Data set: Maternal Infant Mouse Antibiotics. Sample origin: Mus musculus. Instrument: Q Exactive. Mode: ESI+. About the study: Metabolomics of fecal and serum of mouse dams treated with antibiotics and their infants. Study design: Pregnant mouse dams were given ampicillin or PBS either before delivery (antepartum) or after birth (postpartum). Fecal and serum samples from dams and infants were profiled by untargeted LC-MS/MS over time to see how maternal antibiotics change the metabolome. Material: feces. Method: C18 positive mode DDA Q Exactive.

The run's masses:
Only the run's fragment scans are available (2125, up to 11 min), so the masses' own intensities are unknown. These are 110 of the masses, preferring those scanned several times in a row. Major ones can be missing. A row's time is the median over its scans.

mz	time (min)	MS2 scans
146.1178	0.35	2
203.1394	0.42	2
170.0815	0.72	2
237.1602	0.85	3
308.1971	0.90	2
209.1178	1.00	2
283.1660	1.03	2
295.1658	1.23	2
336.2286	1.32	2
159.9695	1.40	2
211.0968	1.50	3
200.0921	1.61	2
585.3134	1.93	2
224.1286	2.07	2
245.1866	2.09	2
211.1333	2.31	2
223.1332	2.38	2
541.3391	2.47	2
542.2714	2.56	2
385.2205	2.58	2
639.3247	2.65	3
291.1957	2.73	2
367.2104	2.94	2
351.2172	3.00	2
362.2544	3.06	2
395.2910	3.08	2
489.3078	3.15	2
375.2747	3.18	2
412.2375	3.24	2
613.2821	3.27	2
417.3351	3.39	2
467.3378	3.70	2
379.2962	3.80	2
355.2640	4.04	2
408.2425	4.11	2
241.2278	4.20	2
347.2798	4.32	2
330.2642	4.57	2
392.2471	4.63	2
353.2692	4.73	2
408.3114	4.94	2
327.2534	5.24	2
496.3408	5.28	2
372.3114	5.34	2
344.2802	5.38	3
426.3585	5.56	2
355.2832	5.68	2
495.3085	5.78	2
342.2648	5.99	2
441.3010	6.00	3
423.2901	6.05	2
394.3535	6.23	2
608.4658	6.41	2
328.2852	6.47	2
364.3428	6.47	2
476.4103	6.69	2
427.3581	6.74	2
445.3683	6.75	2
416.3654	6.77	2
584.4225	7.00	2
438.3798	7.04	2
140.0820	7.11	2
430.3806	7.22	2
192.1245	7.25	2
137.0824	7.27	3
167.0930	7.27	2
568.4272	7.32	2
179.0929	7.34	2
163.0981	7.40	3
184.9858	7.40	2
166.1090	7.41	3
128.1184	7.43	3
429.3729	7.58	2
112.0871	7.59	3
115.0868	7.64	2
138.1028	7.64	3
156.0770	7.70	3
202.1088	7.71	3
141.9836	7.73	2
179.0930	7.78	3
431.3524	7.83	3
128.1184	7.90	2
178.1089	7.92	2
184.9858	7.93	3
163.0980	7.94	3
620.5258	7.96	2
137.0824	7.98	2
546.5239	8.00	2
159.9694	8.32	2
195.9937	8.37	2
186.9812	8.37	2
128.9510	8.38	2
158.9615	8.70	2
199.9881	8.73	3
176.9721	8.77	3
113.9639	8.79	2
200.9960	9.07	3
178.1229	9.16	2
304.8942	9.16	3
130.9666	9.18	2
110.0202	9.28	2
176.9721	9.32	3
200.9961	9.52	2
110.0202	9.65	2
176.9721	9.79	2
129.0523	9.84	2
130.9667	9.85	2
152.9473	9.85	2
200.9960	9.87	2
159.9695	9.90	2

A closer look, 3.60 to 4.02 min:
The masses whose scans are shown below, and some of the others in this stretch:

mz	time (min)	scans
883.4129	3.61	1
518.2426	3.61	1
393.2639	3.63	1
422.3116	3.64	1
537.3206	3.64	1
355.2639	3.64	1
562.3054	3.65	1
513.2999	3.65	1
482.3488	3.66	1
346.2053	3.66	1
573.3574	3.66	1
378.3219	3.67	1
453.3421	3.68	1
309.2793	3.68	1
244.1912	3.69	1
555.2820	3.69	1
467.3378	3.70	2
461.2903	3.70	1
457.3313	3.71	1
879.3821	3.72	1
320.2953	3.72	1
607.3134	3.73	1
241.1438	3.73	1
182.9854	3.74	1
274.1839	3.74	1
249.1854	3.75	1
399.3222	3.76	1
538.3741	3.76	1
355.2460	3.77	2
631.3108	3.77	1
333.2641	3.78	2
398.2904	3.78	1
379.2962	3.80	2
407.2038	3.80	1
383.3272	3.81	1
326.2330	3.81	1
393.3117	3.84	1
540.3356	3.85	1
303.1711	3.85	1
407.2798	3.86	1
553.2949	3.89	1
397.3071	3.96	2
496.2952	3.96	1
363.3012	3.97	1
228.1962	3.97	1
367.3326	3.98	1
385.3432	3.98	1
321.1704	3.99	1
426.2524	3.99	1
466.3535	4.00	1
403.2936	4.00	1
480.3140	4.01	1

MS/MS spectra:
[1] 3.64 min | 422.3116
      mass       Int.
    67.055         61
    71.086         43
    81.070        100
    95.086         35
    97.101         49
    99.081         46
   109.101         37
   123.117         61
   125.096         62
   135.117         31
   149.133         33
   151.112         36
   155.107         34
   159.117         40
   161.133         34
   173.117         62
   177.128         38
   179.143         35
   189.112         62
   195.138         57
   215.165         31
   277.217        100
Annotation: Probably MG 18:1;O3, C21H40O7, as [M+NH4]+.
Peak formulas, by exact mass: 67.055 C5H7+ | 71.086 C5H11+ | 81.070 C6H9+ | 95.086 C7H11+ | 97.101 C7H13+ | 99.081 C6H11O+ | 109.101 C8H13+ | 123.117 C9H15+ | 125.096 C8H13O+ | 135.117 C10H15+ | 149.133 C11H17+ | 151.112 C10H15O+ | 155.107 C9H15O2+ | 159.117 C12H15+ | 161.133 C12H17+ | 173.117 C9H17O3+ | 177.128 C12H17O+ | 179.143 C12H19O+ | 189.112 C9H17O4+ | 195.138 C12H19O2+ | 215.165 C12H23O3+ | 277.217 C18H29O2+

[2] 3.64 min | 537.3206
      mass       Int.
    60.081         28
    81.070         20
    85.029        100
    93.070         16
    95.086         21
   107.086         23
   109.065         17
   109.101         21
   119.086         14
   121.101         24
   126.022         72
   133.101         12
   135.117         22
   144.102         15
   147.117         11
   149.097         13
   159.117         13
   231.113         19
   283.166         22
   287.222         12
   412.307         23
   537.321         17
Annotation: Likely formula C25H48N2O8S ([M+H]+, ion C25H49N2O8S+). Class: Fatty Acyls. This scan alone may not settle the call.
Peak formulas, by exact mass: 60.081 C3H10N+ | 81.070 C6H9+ | 85.029 C4H5O2+ | 93.070 C7H9+ | 95.086 C7H11+ | 107.086 C8H11+ | 109.065 C7H9O+ | 109.101 C8H13+ | 119.086 C9H11+ | 126.022 C2H8NO3S+ | 133.101 C10H13+ | 135.117 C10H15+ | 144.102 C7H14NO2+ | 147.117 C11H15+ | 149.097 C10H13O+ | 159.117 C12H15+ | 231.113 C13H15N2O2+ | 283.166 C14H23N2O4+ | 287.222 C16H31O4+ | 412.307 C23H42NO5+ (loss of C2H7NO3S) | 537.321 precursor
Candidates for C25H48N2O8S [M+H]+, with the chance of each: C[N+](C)(C)CC(CC(=O)[O-])OC(=O)CCCCCCCCCCCCCCC(=O)NCCS(=O)(=O)O (in silico): 19% | not listed: 81%

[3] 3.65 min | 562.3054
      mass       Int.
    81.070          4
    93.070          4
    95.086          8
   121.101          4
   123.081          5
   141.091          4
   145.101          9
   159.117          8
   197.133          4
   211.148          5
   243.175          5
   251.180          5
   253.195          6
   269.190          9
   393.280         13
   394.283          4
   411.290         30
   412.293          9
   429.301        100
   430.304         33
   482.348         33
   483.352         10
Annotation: Tentative composition C27H48NO9S+.

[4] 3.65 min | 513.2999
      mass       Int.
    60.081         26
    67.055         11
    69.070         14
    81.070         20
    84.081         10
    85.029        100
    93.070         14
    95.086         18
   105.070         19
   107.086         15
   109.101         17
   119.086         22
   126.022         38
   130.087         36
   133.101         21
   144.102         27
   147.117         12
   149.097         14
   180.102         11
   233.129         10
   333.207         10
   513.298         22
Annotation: Tentative composition C26H45N2O6S+. This scan alone may not settle the call.
Peak formulas, by exact mass: 60.081 C3H10N+ | 67.055 C5H7+ | 69.070 C5H9+ | 81.070 C6H9+ | 84.081 C5H10N+ | 85.029 C4H5O2+ | 93.070 C7H9+ | 95.086 C7H11+ | 105.070 C8H9+ | 107.086 C8H11+ | 109.101 C8H13+ | 119.086 C9H11+ | 126.022 C2H8NO3S+ | 130.087 C6H12NO2+ | 133.101 C10H13+ | 144.102 C7H14NO2+ | 147.117 C11H15+ | 149.097 C10H13O+ | 180.102 C10H14NO2+ | 233.129 C13H17N2O2+ | 333.207 C20H29O4+ (loss of C6H16N2O2S) | 513.298 precursor

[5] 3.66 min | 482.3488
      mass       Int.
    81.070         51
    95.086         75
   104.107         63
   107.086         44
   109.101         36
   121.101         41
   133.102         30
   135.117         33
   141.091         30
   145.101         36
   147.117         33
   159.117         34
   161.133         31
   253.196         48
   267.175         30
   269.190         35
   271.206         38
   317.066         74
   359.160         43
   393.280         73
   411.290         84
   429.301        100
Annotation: Ion formula C27H48NO6+; adduct and structure open. This scan alone may not settle the call.
Peak formulas, by exact mass: 81.070 C6H9+ | 95.086 C7H11+ | 107.086 C8H11+ | 109.101 C8H13+ | 133.102 C10H13+ | 135.117 C10H15+ | 141.091 C8H13O2+ | 145.101 C11H13+ | 147.117 C11H15+ | 159.117 C12H15+ | 161.133 C12H17+ | 253.196 C19H25+ | 393.280 C27H37O2+ | 411.290 C27H39O3+ | 429.301 C27H41O4+ (loss of 2 H2O + NH3)

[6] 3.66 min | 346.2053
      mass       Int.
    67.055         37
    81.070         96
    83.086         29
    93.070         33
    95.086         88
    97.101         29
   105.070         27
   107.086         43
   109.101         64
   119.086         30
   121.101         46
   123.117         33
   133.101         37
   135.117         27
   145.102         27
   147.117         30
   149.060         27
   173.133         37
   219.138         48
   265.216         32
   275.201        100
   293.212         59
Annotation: Small ions: 173.133 C13H17+, 147.117 C11H15+, 145.102 C11H13+, 135.117 C10H15+, 133.101 C10H13+, 123.117 C9H15+, 119.086 C9H11+, 109.101 C8H13+, 107.086 C8H11+, 105.070 C8H9+, 97.101 C7H13+, 95.086 C7H11+, 93.070 C7H9+, 83.086 C6H11+, 81.070 C6H9+, 67.055 C5H7+. No formula scored well. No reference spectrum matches.

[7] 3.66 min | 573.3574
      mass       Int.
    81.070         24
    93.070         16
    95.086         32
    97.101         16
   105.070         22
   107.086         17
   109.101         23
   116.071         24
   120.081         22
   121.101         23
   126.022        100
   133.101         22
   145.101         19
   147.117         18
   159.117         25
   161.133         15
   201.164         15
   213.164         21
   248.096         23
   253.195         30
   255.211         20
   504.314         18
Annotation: Tentative composition C29H53N2O7S+.
Peak formulas, by exact mass: 81.070 C6H9+ | 93.070 C7H9+ | 95.086 C7H11+ | 97.101 C7H13+ | 105.070 C8H9+ | 107.086 C8H11+ | 109.101 C8H13+ | 116.071 C5H10NO2+ | 120.081 C8H10N+ | 126.022 C2H8NO3S+ | 133.101 C10H13+ | 145.101 C11H13+ | 147.117 C11H15+ | 159.117 C12H15+ | 161.133 C12H17+ | 201.164 C15H21+ | 213.164 C16H21+ | 248.096 C10H18NO4S+ | 253.195 C19H25+ | 255.211 C19H27+

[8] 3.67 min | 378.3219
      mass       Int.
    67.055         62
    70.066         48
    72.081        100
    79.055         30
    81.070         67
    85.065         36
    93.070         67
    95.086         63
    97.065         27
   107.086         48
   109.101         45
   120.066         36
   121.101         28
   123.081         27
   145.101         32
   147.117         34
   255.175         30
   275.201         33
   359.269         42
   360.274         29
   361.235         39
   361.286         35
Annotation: Tentative composition C20H44NO5+. This spectrum alone may not be enough to confirm it.
Peak formulas, by exact mass: 67.055 C5H7+ | 79.055 C6H7+ | 81.070 C6H9+ | 85.065 C5H9O+ | 93.070 C7H9+ | 95.086 C7H11+ | 97.065 C6H9O+ | 107.086 C8H11+ | 109.101 C8H13+ | 123.081 C8H11O+ | 145.101 C11H13+ | 147.117 C11H15+

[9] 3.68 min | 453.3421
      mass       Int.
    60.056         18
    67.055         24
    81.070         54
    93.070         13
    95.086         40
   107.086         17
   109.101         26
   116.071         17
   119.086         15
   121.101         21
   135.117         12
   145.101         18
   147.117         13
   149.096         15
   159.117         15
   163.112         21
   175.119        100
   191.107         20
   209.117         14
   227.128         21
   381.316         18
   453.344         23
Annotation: Small ions: 163.112 C11H15O+, 159.117 C12H15+, 149.096 C10H13O+, 147.117 C11H15+, 145.101 C11H13+, 135.117 C10H15+, 119.086 C9H11+, 116.071 C5H10NO2+, 109.101 C8H13+, 107.086 C8H11+, 95.086 C7H11+, 93.070 C7H9+, 81.070 C6H9+, 67.055 C5H7+. No formula scored well. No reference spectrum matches.

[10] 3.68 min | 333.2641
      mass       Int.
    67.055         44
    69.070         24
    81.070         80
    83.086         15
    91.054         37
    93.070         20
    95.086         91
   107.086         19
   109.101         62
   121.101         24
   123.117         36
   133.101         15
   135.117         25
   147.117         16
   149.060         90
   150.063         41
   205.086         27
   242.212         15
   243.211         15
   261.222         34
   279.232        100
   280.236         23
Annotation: [M+H]+ of C18H36O5; a weak lead is 9,10,11-trihydroxyoctadecanoic acid, CCCCCCCC(O)C(O)C(O)CCCCCCCC(=O)O or something close to it. Class: Fatty Acyls.
Peak formulas, by exact mass: 67.055 C5H7+ | 69.070 C5H9+ | 81.070 C6H9+ | 83.086 C6H11+ | 91.054 C7H7+ | 93.070 C7H9+ | 95.086 C7H11+ | 107.086 C8H11+ | 109.101 C8H13+ | 123.117 C9H15+ | 133.101 C10H13+ | 135.117 C10H15+ | 147.117 C11H15+ | 243.211 C18H27+ | 261.222 C18H29O+ | 279.232 C18H31O2+ (loss of 3 H2O)
Candidates for C18H36O5 [M+H]+, with the chance of each: 9,10,11-trihydroxyoctadecanoic acid, CCCCCCCC(O)C(O)C(O)CCCCCCCC(=O)O: 11% | Isophloionolic acid, O=C(O)CCCCCCCC(O)C(O)CCCCCCCCO: 5% | 9,10,12-trihydroxyoctadecanoic acid, CCCCCCC(O)CC(O)C(O)CCCCCCCC(=O)O: 3% | not listed: 81%

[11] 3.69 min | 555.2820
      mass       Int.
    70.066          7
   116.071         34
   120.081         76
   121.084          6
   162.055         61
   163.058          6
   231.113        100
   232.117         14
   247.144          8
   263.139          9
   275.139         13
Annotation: Tentative composition C29H39N4O7+.
Peak formulas, by exact mass: 70.066 C4H8N+ | 116.071 C5H10NO2+ | 120.081 C8H10N+ | 162.055 C9H8NO2+ | 231.113 C13H15N2O2+ | 247.144 C14H19N2O2+ | 263.139 C14H19N2O3+ | 275.139 C15H19N2O3+

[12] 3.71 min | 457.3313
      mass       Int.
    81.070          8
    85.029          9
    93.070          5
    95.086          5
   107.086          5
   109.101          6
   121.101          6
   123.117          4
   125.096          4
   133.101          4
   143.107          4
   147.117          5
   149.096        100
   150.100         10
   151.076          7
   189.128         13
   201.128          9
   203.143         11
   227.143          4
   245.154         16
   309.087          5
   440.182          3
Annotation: Tentative composition C29H45O4+.
Peak formulas, by exact mass: 81.070 C6H9+ | 85.029 C4H5O2+ | 93.070 C7H9+ | 95.086 C7H11+ | 107.086 C8H11+ | 109.101 C8H13+ | 147.117 C11H15+ | 149.096 C10H13O+ | 151.076 C9H11O2+ | 189.128 C13H17O+ | 201.128 C14H17O+ | 203.143 C14H19O+ | 245.154 C16H21O2+

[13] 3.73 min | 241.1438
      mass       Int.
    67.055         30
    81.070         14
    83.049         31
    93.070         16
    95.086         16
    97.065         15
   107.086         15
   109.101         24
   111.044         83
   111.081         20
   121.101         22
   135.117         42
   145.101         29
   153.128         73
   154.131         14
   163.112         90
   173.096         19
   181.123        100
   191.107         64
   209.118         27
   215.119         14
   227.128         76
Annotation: Likely formula C13H20O4 ([M+H]+, ion C13H21O4+).
Peak formulas, by exact mass: 67.055 C5H7+ (loss of C8H14O4) | 81.070 C6H9+ (loss of C7H12O4) | 83.049 C5H7O+ (loss of C8H14O3) | 93.070 C7H9+ (loss of C6H12O4) | 95.086 C7H11+ (loss of C6H10O4) | 97.065 C6H9O+ (loss of C7H12O3) | 107.086 C8H11+ (loss of C5H10O4) | 109.101 C8H13+ (loss of C5H8O4) | 111.044 C6H7O2+ (loss of C7H14O2) | 111.081 C7H11O+ (loss of C6H10O3) | 135.117 C10H15+ (loss of C3H6O4) | 145.101 C11H13+ | 153.128 C10H17O+ (loss of C3H4O3) | 163.112 C11H15O+ (loss of C2H6O3) | 173.096 C12H13O+ | 181.123 C11H17O2+ (loss of C2H4O2) | 191.107 C12H15O2+ | 209.118 C12H17O3+ (loss of CH4O) | 227.128 C12H19O4+ (loss of CH2)
Candidates for C13H20O4 [M+H]+, with the chance of each: methyl 7-(3-hydroxy-5-oxocyclopenten-1-yl)heptanoate, COC(=O)CCCCCCC1=CC(O)CC1=O: 9% | methyl 7-(2,5-dioxocyclopentyl)heptanoate, COC(=O)CCCCCCC1C(=O)CCC1=O: 9% | methyl 7-(2-methyl-5-oxo-2H-furan-4-yl)heptanoate, COC(=O)CCCCCCC1=CC(C)OC1=O: 4% | methyl 7-(4-hydroxy-5-oxocyclopenten-1-yl)heptanoate, COC(=O)CCCCCCC1=CCC(O)C1=O: 4% | not listed: 74%

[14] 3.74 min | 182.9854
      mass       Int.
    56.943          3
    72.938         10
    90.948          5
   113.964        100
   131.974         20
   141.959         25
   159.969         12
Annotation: Likely inorganic or metal-containing ion.

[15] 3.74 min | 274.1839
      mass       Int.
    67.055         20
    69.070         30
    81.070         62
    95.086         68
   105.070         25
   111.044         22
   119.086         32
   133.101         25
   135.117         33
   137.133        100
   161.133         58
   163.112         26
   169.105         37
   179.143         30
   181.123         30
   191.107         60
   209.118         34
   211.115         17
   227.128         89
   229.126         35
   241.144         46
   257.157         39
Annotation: Tentative composition C14H28NO2S+.
Peak formulas, by exact mass: 67.055 C5H7+ | 69.070 C5H9+ | 81.070 C6H9+ (loss of C8H19NO2S) | 95.086 C7H11+ (loss of C7H17NO2S) | 105.070 C8H9+ | 111.044 C6H7O2+ | 119.086 C9H11+ | 133.101 C10H13+ | 135.117 C10H15+ | 137.133 C10H17+ (loss of C4H11NO2S) | 161.133 C12H17+ | 163.112 C11H15O+ | 169.105 C10H17S+ (loss of C4H11NO2) | 179.143 C12H19O+ | 181.123 C11H17O2+ | 211.115 C12H19OS+ | 229.126 C12H21O2S+ (loss of C2H7N) | 257.157 C14H25O2S+ (loss of NH3)

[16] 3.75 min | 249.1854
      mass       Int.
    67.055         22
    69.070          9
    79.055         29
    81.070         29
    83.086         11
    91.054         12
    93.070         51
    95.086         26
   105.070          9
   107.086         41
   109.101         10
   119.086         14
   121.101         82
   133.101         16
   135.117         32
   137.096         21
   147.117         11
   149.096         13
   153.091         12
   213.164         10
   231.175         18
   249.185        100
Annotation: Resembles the [M+H-H2O]+ spectrum of FA 18:3;O (m/z 277.2162); the precursor differs by -C2H4. That gives C16H25O2+. The link is tentative.
Peak formulas, by exact mass: 67.055 C5H7+ (loss of C11H18O2) | 69.070 C5H9+ (loss of C11H16O2) | 79.055 C6H7+ (loss of C10H18O2) | 81.070 C6H9+ (loss of C10H16O2) | 83.086 C6H11+ (loss of C10H14O2) | 91.054 C7H7+ (loss of C9H18O2) | 93.070 C7H9+ (loss of C9H16O2) | 95.086 C7H11+ (loss of C9H14O2) | 105.070 C8H9+ (loss of C8H16O2) | 107.086 C8H11+ (loss of C8H14O2) | 109.101 C8H13+ (loss of C8H12O2) | 119.086 C9H11+ (loss of C7H14O2) | 133.101 C10H13+ (loss of C6H12O2) | 135.117 C10H15+ (loss of C6H10O2) | 137.096 C9H13O+ (loss of C7H12O) | 147.117 C11H15+ (loss of C5H10O2) | 149.096 C10H13O+ (loss of C6H12O) | 213.164 C16H21+ (loss of 2 H2O) | 231.175 C16H23O+ (loss of H2O) | 249.185 precursor

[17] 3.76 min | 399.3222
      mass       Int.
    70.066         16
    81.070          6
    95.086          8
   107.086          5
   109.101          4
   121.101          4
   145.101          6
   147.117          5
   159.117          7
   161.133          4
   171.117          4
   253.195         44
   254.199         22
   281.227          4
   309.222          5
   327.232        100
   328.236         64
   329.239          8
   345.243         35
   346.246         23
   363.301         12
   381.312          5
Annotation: Likely formula C22H42N2O4 ([M+H]+, ion C22H43N2O4+). Much of the strong signal is not assigned to this ion.

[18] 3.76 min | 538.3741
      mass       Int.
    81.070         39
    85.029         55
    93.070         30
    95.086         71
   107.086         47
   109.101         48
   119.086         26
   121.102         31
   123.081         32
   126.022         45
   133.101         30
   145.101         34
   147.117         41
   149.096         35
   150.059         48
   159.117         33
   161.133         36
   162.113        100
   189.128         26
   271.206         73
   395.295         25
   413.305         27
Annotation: Tentative composition C30H52NO7+.
Peak formulas, by exact mass: 81.070 C6H9+ | 85.029 C4H5O2+ | 93.070 C7H9+ | 95.086 C7H11+ | 107.086 C8H11+ | 109.101 C8H13+ | 119.086 C9H11+ | 123.081 C8H11O+ | 133.101 C10H13+ | 145.101 C11H13+ | 147.117 C11H15+ | 149.096 C10H13O+ | 159.117 C12H15+ | 161.133 C12H17+ | 162.113 C7H16NO3+ | 189.128 C13H17O+ | 271.206 C19H27O+ | 395.295 C27H39O2+ | 413.305 C27H41O3+

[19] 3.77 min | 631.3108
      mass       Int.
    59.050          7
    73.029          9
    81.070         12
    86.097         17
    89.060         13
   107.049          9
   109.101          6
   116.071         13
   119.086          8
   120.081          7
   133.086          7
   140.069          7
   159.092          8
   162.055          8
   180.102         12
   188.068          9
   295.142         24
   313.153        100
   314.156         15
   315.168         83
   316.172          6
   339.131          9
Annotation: Likely formula C33H44N4O7 ([M+Na]+, ion C33H44N4NaO7+). Another ion of the same compound would help confirm this.
Peak formulas, by exact mass: 59.050 C3H7O+ | 73.029 C3H5O2+ | 81.070 C6H9+ | 86.097 C5H12N+ | 107.049 C7H7O+ | 109.101 C8H13+ | 116.071 C5H10NO2+ | 119.086 C9H11+ | 120.081 C8H10N+ | 140.069 C5H11NNaO2+ | 159.092 C10H11N2+ | 162.055 C9H8NO2+ | 180.102 C10H14NO2+ | 188.068 C9H11NNaO2+ | 295.142 C16H20N2NaO2+ | 313.153 C16H22N2NaO3+ | 315.168 C16H24N2NaO3+

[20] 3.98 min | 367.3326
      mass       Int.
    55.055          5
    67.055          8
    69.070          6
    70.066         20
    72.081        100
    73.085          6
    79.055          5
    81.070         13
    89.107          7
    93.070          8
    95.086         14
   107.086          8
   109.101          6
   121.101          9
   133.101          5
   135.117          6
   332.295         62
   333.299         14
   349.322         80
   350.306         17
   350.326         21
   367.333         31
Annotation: Ion formula C22H43N2O2+; adduct and structure open.
Peak formulas, by exact mass: 55.055 C4H7+ | 67.055 C5H7+ | 69.070 C5H9+ | 70.066 C4H8N+ | 72.081 C4H10N+ | 79.055 C6H7+ | 81.070 C6H9+ | 89.107 C4H13N2+ | 93.070 C7H9+ | 95.086 C7H11+ | 107.086 C8H11+ | 109.101 C8H13+ | 133.101 C10H13+ | 135.117 C10H15+ | 332.295 C22H38NO+ (loss of H2O + NH3) | 349.322 C22H41N2O+ (loss of H2O) | 350.306 C22H40NO2+ (loss of NH3) | 367.333 precursor

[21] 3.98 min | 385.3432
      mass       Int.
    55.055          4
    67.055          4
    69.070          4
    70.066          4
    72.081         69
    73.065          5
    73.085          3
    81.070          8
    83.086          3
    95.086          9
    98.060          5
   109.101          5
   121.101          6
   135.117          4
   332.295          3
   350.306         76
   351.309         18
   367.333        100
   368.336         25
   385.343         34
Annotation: Likely formula C22H44N2O3 ([M+H]+, ion C22H45N2O3+).
Peak formulas, by exact mass: 67.055 C5H7+ | 70.066 C4H8N+ | 72.081 C4H10N+ | 73.065 C4H9O+ | 81.070 C6H9+ | 95.086 C7H11+ | 98.060 C5H8NO+ | 109.101 C8H13+ | 135.117 C10H15+ | 350.306 C22H40NO2+ (loss of H2O + NH3) | 367.333 C22H43N2O2+ (loss of H2O) | 385.343 precursor

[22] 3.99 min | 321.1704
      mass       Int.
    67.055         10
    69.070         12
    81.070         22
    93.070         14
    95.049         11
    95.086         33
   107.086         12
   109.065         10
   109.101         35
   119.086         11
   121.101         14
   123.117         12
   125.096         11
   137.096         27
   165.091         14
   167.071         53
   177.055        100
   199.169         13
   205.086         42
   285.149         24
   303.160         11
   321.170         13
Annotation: Ion formula C18H25O5+; adduct and structure open.
Peak formulas, by exact mass: 67.055 C5H7+ | 69.070 C5H9+ | 81.070 C6H9+ | 93.070 C7H9+ | 95.049 C6H7O+ | 95.086 C7H11+ | 107.086 C8H11+ | 109.065 C7H9O+ | 109.101 C8H13+ | 119.086 C9H11+ | 123.117 C9H15+ (loss of C9H10O5) | 125.096 C8H13O+ (loss of C10H12O4) | 137.096 C9H13O+ (loss of C9H12O4) | 165.091 C10H13O2+ (loss of C8H12O3) | 167.071 C9H11O3+ (loss of C9H14O2) | 177.055 C10H9O3+ (loss of C8H16O2) | 205.086 C12H13O3+ (loss of C6H12O2) | 285.149 C18H21O3+ (loss of 2 H2O) | 303.160 C18H23O4+ (loss of H2O) | 321.170 precursor

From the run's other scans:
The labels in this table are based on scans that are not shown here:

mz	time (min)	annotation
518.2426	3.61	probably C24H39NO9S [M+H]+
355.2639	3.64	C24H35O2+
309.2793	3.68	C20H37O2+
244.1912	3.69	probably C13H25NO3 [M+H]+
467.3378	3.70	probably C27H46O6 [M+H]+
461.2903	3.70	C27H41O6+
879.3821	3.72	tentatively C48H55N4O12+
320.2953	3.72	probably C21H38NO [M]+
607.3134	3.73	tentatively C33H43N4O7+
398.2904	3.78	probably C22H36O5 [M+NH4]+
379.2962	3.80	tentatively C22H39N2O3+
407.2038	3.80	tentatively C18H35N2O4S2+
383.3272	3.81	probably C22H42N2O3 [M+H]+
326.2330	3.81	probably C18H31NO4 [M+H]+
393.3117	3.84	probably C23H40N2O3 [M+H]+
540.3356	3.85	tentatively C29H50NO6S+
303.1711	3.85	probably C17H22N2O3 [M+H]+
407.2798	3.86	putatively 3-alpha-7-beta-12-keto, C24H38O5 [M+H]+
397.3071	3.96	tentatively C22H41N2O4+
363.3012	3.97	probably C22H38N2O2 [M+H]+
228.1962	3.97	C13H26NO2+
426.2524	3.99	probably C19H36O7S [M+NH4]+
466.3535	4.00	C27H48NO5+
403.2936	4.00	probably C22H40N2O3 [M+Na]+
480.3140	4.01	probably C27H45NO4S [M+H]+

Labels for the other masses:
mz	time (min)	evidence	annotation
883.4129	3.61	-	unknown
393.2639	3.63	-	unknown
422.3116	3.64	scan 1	likely MG 18:1;O3, C21H40O7 [M+NH4]+
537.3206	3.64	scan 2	probably C25H48N2O8S [M+H]+
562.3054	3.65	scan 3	tentatively C27H48NO9S+
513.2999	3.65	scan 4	tentatively C26H45N2O6S+
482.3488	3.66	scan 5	probably C27H48NO6+
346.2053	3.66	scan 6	unknown
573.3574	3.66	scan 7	tentatively C29H53N2O7S+
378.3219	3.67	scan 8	tentatively C20H44NO5+
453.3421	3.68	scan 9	unknown
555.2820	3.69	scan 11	tentatively C29H39N4O7+
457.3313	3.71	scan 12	tentatively C29H45O4+
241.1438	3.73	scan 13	probably C13H20O4 [M+H]+
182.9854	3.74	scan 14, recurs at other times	probably an inorganic or metal-containing ion (perhaps background, or a peak's tail)
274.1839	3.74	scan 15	tentatively C14H28NO2S+
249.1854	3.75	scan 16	C16H25O2+
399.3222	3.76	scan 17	probably C22H42N2O4 [M+H]+ (the spectrum may be mixed)
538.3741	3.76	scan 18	tentatively C30H52NO7+
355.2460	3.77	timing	probably [M+Na]+ of the molecule that gives 333.2641 (tentatively 9,10,11-trihydroxyoctadecanoic acid or an isomer)
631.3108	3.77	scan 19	probably C33H44N4O7 [M+Na]+
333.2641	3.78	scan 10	tentatively 9,10,11-trihydroxyoctadecanoic acid or an isomer, C18H36O5 [M+H]+
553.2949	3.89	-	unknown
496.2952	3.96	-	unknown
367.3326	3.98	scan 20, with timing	probably [M+H-H2O]+ of the molecule that gives 385.3432 (C22H44N2O3)
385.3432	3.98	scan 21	probably C22H44N2O3 [M+H]+
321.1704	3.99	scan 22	C18H25O5+

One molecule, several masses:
- At 3.78 min, 2 masses probably come from one molecule, tentatively 9,10,11-trihydroxyoctadecanoic acid or an isomer (C18H36O5): 333.2641 [M+H]+ and 355.2460 [M+Na]+.
- At 3.98 min, 2 masses probably come from one molecule, C22H44N2O3: 385.3432 [M+H]+ and 367.3326 [M+H-H2O]+.